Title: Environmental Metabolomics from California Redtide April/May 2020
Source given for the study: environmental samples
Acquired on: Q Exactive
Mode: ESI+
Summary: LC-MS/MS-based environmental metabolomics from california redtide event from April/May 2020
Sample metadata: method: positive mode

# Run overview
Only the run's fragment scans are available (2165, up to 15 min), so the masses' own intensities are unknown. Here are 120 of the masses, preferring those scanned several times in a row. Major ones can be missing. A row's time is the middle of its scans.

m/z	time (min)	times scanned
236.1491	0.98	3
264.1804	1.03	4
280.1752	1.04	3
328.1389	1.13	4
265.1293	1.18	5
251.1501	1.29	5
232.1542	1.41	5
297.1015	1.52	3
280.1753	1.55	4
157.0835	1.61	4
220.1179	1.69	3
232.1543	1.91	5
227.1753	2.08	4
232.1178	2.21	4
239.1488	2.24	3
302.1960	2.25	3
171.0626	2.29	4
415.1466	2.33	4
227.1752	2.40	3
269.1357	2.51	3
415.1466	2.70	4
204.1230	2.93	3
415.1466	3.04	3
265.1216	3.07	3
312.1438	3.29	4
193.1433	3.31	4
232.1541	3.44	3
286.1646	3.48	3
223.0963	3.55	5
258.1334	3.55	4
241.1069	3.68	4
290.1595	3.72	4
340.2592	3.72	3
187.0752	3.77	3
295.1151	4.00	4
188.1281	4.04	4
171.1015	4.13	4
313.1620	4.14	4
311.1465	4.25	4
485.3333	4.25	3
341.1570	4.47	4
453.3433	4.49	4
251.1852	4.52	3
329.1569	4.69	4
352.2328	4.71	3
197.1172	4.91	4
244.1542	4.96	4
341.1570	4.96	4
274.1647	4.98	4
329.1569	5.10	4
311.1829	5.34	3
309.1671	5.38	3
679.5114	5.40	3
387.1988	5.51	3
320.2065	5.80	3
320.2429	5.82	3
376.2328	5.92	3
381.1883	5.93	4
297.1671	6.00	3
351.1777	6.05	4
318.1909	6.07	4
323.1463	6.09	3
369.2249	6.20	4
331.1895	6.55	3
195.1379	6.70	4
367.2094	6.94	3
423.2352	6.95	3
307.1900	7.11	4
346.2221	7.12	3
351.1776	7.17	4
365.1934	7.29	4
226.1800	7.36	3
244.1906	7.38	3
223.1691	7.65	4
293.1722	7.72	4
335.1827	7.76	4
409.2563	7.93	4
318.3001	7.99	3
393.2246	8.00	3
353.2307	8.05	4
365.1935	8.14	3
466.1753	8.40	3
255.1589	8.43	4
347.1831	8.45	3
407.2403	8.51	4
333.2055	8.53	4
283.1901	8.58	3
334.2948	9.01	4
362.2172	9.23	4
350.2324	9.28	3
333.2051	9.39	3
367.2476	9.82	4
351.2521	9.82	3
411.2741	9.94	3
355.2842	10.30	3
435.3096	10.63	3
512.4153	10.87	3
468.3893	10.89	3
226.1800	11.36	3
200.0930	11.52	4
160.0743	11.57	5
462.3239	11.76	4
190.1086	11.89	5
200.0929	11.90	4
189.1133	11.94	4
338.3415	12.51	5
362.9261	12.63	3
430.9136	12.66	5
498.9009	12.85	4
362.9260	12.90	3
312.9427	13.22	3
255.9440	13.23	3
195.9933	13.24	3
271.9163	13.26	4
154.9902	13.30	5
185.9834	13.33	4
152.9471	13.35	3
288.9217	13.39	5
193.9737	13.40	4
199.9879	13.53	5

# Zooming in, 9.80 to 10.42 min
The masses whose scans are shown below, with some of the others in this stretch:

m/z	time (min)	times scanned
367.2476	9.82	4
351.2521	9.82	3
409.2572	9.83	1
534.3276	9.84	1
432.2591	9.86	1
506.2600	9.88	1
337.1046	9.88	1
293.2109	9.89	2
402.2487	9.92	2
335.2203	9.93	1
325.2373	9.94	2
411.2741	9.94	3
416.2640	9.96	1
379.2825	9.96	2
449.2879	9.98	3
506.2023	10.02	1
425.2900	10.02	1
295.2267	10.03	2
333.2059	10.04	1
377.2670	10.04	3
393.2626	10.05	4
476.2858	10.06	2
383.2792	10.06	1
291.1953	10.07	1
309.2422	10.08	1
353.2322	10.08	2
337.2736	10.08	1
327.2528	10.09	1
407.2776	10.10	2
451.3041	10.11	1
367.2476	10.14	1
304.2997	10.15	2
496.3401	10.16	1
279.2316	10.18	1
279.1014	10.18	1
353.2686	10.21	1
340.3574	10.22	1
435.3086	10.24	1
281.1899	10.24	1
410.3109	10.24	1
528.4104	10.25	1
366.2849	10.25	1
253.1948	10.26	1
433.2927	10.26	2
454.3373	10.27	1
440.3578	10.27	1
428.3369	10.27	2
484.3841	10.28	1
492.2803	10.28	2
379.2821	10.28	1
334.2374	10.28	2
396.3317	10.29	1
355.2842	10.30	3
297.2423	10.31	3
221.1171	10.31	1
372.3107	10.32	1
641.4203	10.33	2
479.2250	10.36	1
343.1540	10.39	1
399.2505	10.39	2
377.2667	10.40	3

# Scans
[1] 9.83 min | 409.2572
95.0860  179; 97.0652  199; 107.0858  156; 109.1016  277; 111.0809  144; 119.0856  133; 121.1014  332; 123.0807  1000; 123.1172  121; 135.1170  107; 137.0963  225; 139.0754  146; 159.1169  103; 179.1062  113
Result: Tentative composition C21H38NaO6+. This ion alone may not settle the call.

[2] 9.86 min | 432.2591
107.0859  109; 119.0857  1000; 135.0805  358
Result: Tentative composition C21H38NO8+. This ion alone may not settle the call.

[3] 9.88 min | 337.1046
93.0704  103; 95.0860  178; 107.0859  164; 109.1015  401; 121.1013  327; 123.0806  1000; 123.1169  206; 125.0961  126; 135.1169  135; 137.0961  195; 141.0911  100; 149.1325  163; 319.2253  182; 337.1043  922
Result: C18H18NaO5+; most likely C18H18O5 as [M+Na]+. No structure assigned.

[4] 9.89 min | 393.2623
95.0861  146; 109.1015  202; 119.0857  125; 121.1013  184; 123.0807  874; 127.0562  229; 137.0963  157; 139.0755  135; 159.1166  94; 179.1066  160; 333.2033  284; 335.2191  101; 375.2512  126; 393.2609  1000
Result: Small ions: 119.0857 C9H11+, 109.1015 C8H13+, 95.0861 C7H11+.

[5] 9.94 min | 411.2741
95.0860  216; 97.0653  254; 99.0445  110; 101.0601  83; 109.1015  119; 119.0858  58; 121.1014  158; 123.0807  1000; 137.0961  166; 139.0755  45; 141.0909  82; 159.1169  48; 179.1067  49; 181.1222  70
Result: Tentative composition C23H39O6+.

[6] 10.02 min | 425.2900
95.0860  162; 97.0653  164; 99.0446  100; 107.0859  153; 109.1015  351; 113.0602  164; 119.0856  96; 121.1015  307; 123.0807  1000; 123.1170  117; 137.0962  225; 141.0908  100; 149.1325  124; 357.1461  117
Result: Composition C24H41O6+; not identified further.

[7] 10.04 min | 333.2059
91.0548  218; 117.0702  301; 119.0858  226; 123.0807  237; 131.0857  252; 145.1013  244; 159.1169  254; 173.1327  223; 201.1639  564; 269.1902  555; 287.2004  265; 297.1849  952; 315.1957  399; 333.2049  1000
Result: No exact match. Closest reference: FA 20:5;O ([M+H-H2O]+ 301.2162), shifted by +31.9898 (+O2). (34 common, 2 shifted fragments) That gives C20H29O4+. Most simply two more oxygens, position undetermined. The scaffold is a hypothesis.

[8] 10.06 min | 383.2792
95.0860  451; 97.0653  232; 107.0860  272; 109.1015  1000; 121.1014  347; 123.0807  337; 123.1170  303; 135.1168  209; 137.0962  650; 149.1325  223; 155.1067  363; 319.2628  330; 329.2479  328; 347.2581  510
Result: C22H39O5+; most likely C22H38O5 as [M+H]+. No structure assigned.

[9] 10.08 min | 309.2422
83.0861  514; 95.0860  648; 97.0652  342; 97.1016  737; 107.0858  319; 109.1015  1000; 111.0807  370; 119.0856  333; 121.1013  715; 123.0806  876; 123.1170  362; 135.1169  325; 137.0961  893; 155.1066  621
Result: Level 3: related to FA 18:2, with +CO (+27.9949 Da). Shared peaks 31, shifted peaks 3. So [M+H]+ of C19H32O3. The scaffold is a hypothesis.

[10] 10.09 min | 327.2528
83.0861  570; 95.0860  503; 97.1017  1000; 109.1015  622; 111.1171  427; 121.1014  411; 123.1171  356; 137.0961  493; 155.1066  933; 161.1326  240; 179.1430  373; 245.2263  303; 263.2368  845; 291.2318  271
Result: Level 3: related to FA 18:2, with +CH2O2 (+46.0055 Da). 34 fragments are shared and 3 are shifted. Likely C19H34O4, observed as [M+H]+. The formula is firmer than the structure.

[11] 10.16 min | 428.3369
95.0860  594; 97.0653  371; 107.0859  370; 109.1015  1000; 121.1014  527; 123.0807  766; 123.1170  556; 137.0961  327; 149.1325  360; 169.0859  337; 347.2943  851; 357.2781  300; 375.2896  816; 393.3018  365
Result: Composition C24H46NO5+; not identified further.

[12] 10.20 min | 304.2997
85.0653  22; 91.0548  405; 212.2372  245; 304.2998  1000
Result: Composition C21H38N+; not identified further. Likely class: Benzene and substituted derivatives.

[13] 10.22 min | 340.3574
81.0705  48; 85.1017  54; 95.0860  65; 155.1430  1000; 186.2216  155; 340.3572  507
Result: Composition C22H46NO+; not identified further.

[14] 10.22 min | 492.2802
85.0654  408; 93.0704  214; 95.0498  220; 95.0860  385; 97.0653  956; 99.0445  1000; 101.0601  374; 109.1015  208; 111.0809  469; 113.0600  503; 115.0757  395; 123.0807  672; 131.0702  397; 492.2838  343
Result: Best formula C23H38O10 as [M+NH4]+; not identified further.

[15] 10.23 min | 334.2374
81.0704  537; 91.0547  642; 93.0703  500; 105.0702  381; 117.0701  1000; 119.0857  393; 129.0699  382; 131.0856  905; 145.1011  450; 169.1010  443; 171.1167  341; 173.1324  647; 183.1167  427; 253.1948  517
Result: C20H32NO3+; most likely C20H28O3 as [M+NH4]+. No structure assigned.

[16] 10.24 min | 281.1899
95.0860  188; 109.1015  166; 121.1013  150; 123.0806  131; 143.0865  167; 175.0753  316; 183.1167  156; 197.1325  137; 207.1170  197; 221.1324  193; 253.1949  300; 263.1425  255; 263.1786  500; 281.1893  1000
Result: Elutes with scan 15, and together they fit one molecule, C20H28O3, as [M+NH4]+ there and [M+H-2H2O]+ here. The ion is then C20H25O+.

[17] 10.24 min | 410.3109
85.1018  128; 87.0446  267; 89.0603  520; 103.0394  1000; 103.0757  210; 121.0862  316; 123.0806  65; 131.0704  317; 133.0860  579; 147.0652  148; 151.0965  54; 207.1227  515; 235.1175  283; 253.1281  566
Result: [M+NH4]+ of C20H40O7; a weak lead is 2-[2-[2-[2-(2-decoxyethoxy)ethoxy]ethoxy]ethoxy]acetic acid, CCCCCCCCCCOCCOCCOCCOCCOCC(=O)O or something close to it. Likely class: Carboxylic acids and derivatives.

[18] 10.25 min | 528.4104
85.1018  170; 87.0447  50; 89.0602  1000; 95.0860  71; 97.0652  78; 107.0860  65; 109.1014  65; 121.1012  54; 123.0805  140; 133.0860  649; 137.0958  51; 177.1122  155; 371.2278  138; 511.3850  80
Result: C26H58NO9+; most likely C26H54O9 as [M+NH4]+. No structure assigned. Likely class: Organooxygen compounds.
Structure candidates for C26H54O9 [M+NH4]+, most likely first:
  0.46 CCCCCCCCCCOCCOCCOCCOCCOCCOCCOCCOCCO
  0.05 CC(C)CCCCCCCOCCOCCOCCOCCOCCOCCOCCOCCO
  0.49 none of these

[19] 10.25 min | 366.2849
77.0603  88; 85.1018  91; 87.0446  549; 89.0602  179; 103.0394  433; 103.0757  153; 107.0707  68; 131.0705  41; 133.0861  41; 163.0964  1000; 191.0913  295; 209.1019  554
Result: C18H40NO6+; most likely C18H36O6 as [M+NH4]+. No structure assigned.
Structure candidates for C18H36O6 [M+NH4]+, most likely first:
  0.44 2-[2-[2-(2-decoxyethoxy)ethoxy]ethoxy]acetic acid, CCCCCCCCCCOCCOCCOCCOCC(=O)O
  0.56 none of these

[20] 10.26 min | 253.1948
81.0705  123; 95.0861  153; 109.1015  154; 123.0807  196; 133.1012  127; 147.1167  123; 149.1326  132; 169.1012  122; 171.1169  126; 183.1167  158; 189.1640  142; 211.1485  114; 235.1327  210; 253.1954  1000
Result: Precursor loses C3H6 to 211.1485. Tentative composition C19H25+. This spectrum alone may not be enough to confirm it.

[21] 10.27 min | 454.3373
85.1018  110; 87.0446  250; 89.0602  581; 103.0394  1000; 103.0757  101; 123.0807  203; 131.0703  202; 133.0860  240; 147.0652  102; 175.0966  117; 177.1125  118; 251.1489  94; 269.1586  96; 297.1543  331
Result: [M+NH4]+ of C22H44O8; a weak lead is CCCCCCCCCCOCCOCCOCCOCCOCCOCC(=O)O or something close to it.

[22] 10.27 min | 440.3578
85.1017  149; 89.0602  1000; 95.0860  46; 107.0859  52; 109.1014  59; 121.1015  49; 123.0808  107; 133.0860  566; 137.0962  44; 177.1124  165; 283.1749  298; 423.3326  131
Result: C22H50NO7+; most likely C22H46O7 as [M+NH4]+. No structure assigned. Likely class: Organooxygen compounds.
Structure candidates for C22H46O7 [M+NH4]+, most likely first:
  0.45 CCCCCCCCCCOCCOCCOCCOCCOCCOCCO
  0.06 CC(C)CCCCCCCOCCOCCOCCOCCOCCOCCO
  0.49 none of these

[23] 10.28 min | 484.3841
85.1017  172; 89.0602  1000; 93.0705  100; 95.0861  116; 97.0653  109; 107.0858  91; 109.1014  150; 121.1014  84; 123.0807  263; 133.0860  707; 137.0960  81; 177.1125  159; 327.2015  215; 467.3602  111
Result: C24H54NO8+; most likely C24H50O8 as [M+NH4]+. No structure assigned. Likely class: Organooxygen compounds.
Structure candidates for C24H50O8 [M+NH4]+, most likely first:
  0.50 CCCCCCCCCCOCCOCCOCCOCCOCCOCCOCCO
  0.50 none of these

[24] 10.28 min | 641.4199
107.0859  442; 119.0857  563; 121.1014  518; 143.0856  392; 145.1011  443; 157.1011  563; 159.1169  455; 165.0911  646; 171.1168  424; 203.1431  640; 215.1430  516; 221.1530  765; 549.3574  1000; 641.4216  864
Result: Composition C42H57O5+; not identified further. Likely class: Prenol lipids.
Structure candidates for C42H58O6 [M+H-H2O]+, most likely first:
  0.23 Fucoxanthin, CC(=O)OC1CC(C)(C)C(=C=CC(C)=CC=CC(C)=CC=CC=C(C)C=CC=C(C)C(=O)CC23OC2(C)CC(O)CC3(C)C)C(C)(O)C1
  0.77 none of these

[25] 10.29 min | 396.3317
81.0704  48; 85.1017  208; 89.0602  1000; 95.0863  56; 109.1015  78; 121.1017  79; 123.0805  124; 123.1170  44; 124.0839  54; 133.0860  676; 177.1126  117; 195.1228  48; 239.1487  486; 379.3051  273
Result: C20H46NO6+; most likely C20H42O6 as [M+NH4]+. No structure assigned. Likely class: Organooxygen compounds.
Structure candidates for C20H42O6 [M+NH4]+, most likely first:
  0.52 2-[2-[2-[2-(2-decoxyethoxy)ethoxy]ethoxy]ethoxy]ethanol, CCCCCCCCCCOCCOCCOCCOCCOCCO
  0.06 CCCCC(C)CCCCOCCOCCOCCOCCOCCO
  0.05 CCCCCCC(C)CCOCCOCCOCCOCCOCCO
  0.04 CC(C)CCCCCCCOCCOCCOCCOCCOCCO
  0.04 CCCCCC(C)CCCOCCOCCOCCOCCOCCO
  0.29 none of these

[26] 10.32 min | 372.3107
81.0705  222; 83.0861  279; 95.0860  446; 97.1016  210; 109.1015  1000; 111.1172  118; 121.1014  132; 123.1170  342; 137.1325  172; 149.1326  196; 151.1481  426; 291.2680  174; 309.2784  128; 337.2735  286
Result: C21H42NO4+; most likely C21H38O4 as [M+NH4]+. No structure assigned.

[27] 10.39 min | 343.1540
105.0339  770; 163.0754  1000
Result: Composition C20H23O5+; not identified further.

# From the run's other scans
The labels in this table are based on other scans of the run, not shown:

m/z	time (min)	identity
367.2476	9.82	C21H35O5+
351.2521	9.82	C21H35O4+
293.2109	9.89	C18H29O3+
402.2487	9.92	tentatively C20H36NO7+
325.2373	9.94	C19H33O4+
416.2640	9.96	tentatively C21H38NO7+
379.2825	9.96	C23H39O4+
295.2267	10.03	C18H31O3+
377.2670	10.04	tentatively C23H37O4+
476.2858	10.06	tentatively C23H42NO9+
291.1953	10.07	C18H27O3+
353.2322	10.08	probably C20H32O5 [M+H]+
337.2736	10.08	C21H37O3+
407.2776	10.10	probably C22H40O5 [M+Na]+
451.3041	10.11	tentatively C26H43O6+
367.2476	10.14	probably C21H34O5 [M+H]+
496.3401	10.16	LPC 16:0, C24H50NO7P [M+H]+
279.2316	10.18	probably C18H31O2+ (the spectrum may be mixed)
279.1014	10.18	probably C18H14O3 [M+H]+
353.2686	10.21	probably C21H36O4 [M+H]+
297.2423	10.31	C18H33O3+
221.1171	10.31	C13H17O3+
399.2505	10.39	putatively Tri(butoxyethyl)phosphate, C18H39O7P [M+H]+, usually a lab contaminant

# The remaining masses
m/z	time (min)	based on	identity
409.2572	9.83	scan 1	tentatively C21H38NaO6+
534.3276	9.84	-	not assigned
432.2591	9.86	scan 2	tentatively C21H38NO8+
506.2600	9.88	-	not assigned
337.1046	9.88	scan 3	probably C18H18O5 [M+Na]+
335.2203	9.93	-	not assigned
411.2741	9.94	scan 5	tentatively C23H39O6+
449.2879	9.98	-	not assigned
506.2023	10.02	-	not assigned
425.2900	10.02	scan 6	C24H41O6+
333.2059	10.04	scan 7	C20H29O4+
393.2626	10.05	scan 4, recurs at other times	not assigned (perhaps background, or a peak's tail)
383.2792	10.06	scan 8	probably C22H38O5 [M+H]+
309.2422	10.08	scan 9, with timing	probably [M+H-H2O]+ of the molecule that gives 327.2528 (C19H34O4)
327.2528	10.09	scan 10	probably C19H34O4 [M+H]+
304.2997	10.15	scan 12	C21H38N+
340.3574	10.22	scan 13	C22H46NO+
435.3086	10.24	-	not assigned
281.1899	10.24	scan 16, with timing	probably [M+H-2H2O]+ of the molecule that gives 334.2374 (C20H28O3)
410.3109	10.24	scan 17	tentatively 2-[2-[2-[2-(2-decoxyethoxy)ethoxy]ethoxy]ethoxy]acetic acid or an isomer, C20H40O7 [M+NH4]+, usually a lab contaminant
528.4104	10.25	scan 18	probably C26H54O9 [M+NH4]+
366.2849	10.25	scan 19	probably C18H36O6 [M+NH4]+
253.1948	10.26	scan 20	tentatively C19H25+
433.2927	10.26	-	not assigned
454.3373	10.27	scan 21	tentatively CCCCCCCCCCOCCOCCOCCOCCOCCOCC(=O)O or an isomer, C22H44O8 [M+NH4]+, usually a lab contaminant
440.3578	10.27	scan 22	probably C22H46O7 [M+NH4]+
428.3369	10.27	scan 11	C24H46NO5+
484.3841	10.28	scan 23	probably C24H50O8 [M+NH4]+
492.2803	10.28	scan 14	probably C23H38O10 [M+NH4]+
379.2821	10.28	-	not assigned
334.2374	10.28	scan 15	probably C20H28O3 [M+NH4]+
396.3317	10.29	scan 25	probably C20H42O6 [M+NH4]+
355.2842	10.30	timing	probably [M+H]+ of the molecule that gives 372.3107 (C21H38O4)
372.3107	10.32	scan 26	probably C21H38O4 [M+NH4]+
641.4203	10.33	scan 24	C42H57O5+
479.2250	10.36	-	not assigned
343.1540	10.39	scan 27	C20H23O5+
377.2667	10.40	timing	probably [M+Na]+ of the molecule that gives 372.3107 (C21H38O4)

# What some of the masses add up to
- At 10.09 min, 2 masses probably come from one molecule, C19H34O4: 327.2528 [M+H]+ and 309.2422 [M+H-H2O]+.
- At 10.28 min, 2 masses probably come from one molecule, C20H28O3: 334.2374 [M+NH4]+ and 281.1899 [M+H-2H2O]+.
- At 10.32 min, 3 masses probably come from one molecule, C21H38O4: 372.3107 [M+NH4]+, 355.2842 [M+H]+ and 377.2667 [M+Na]+.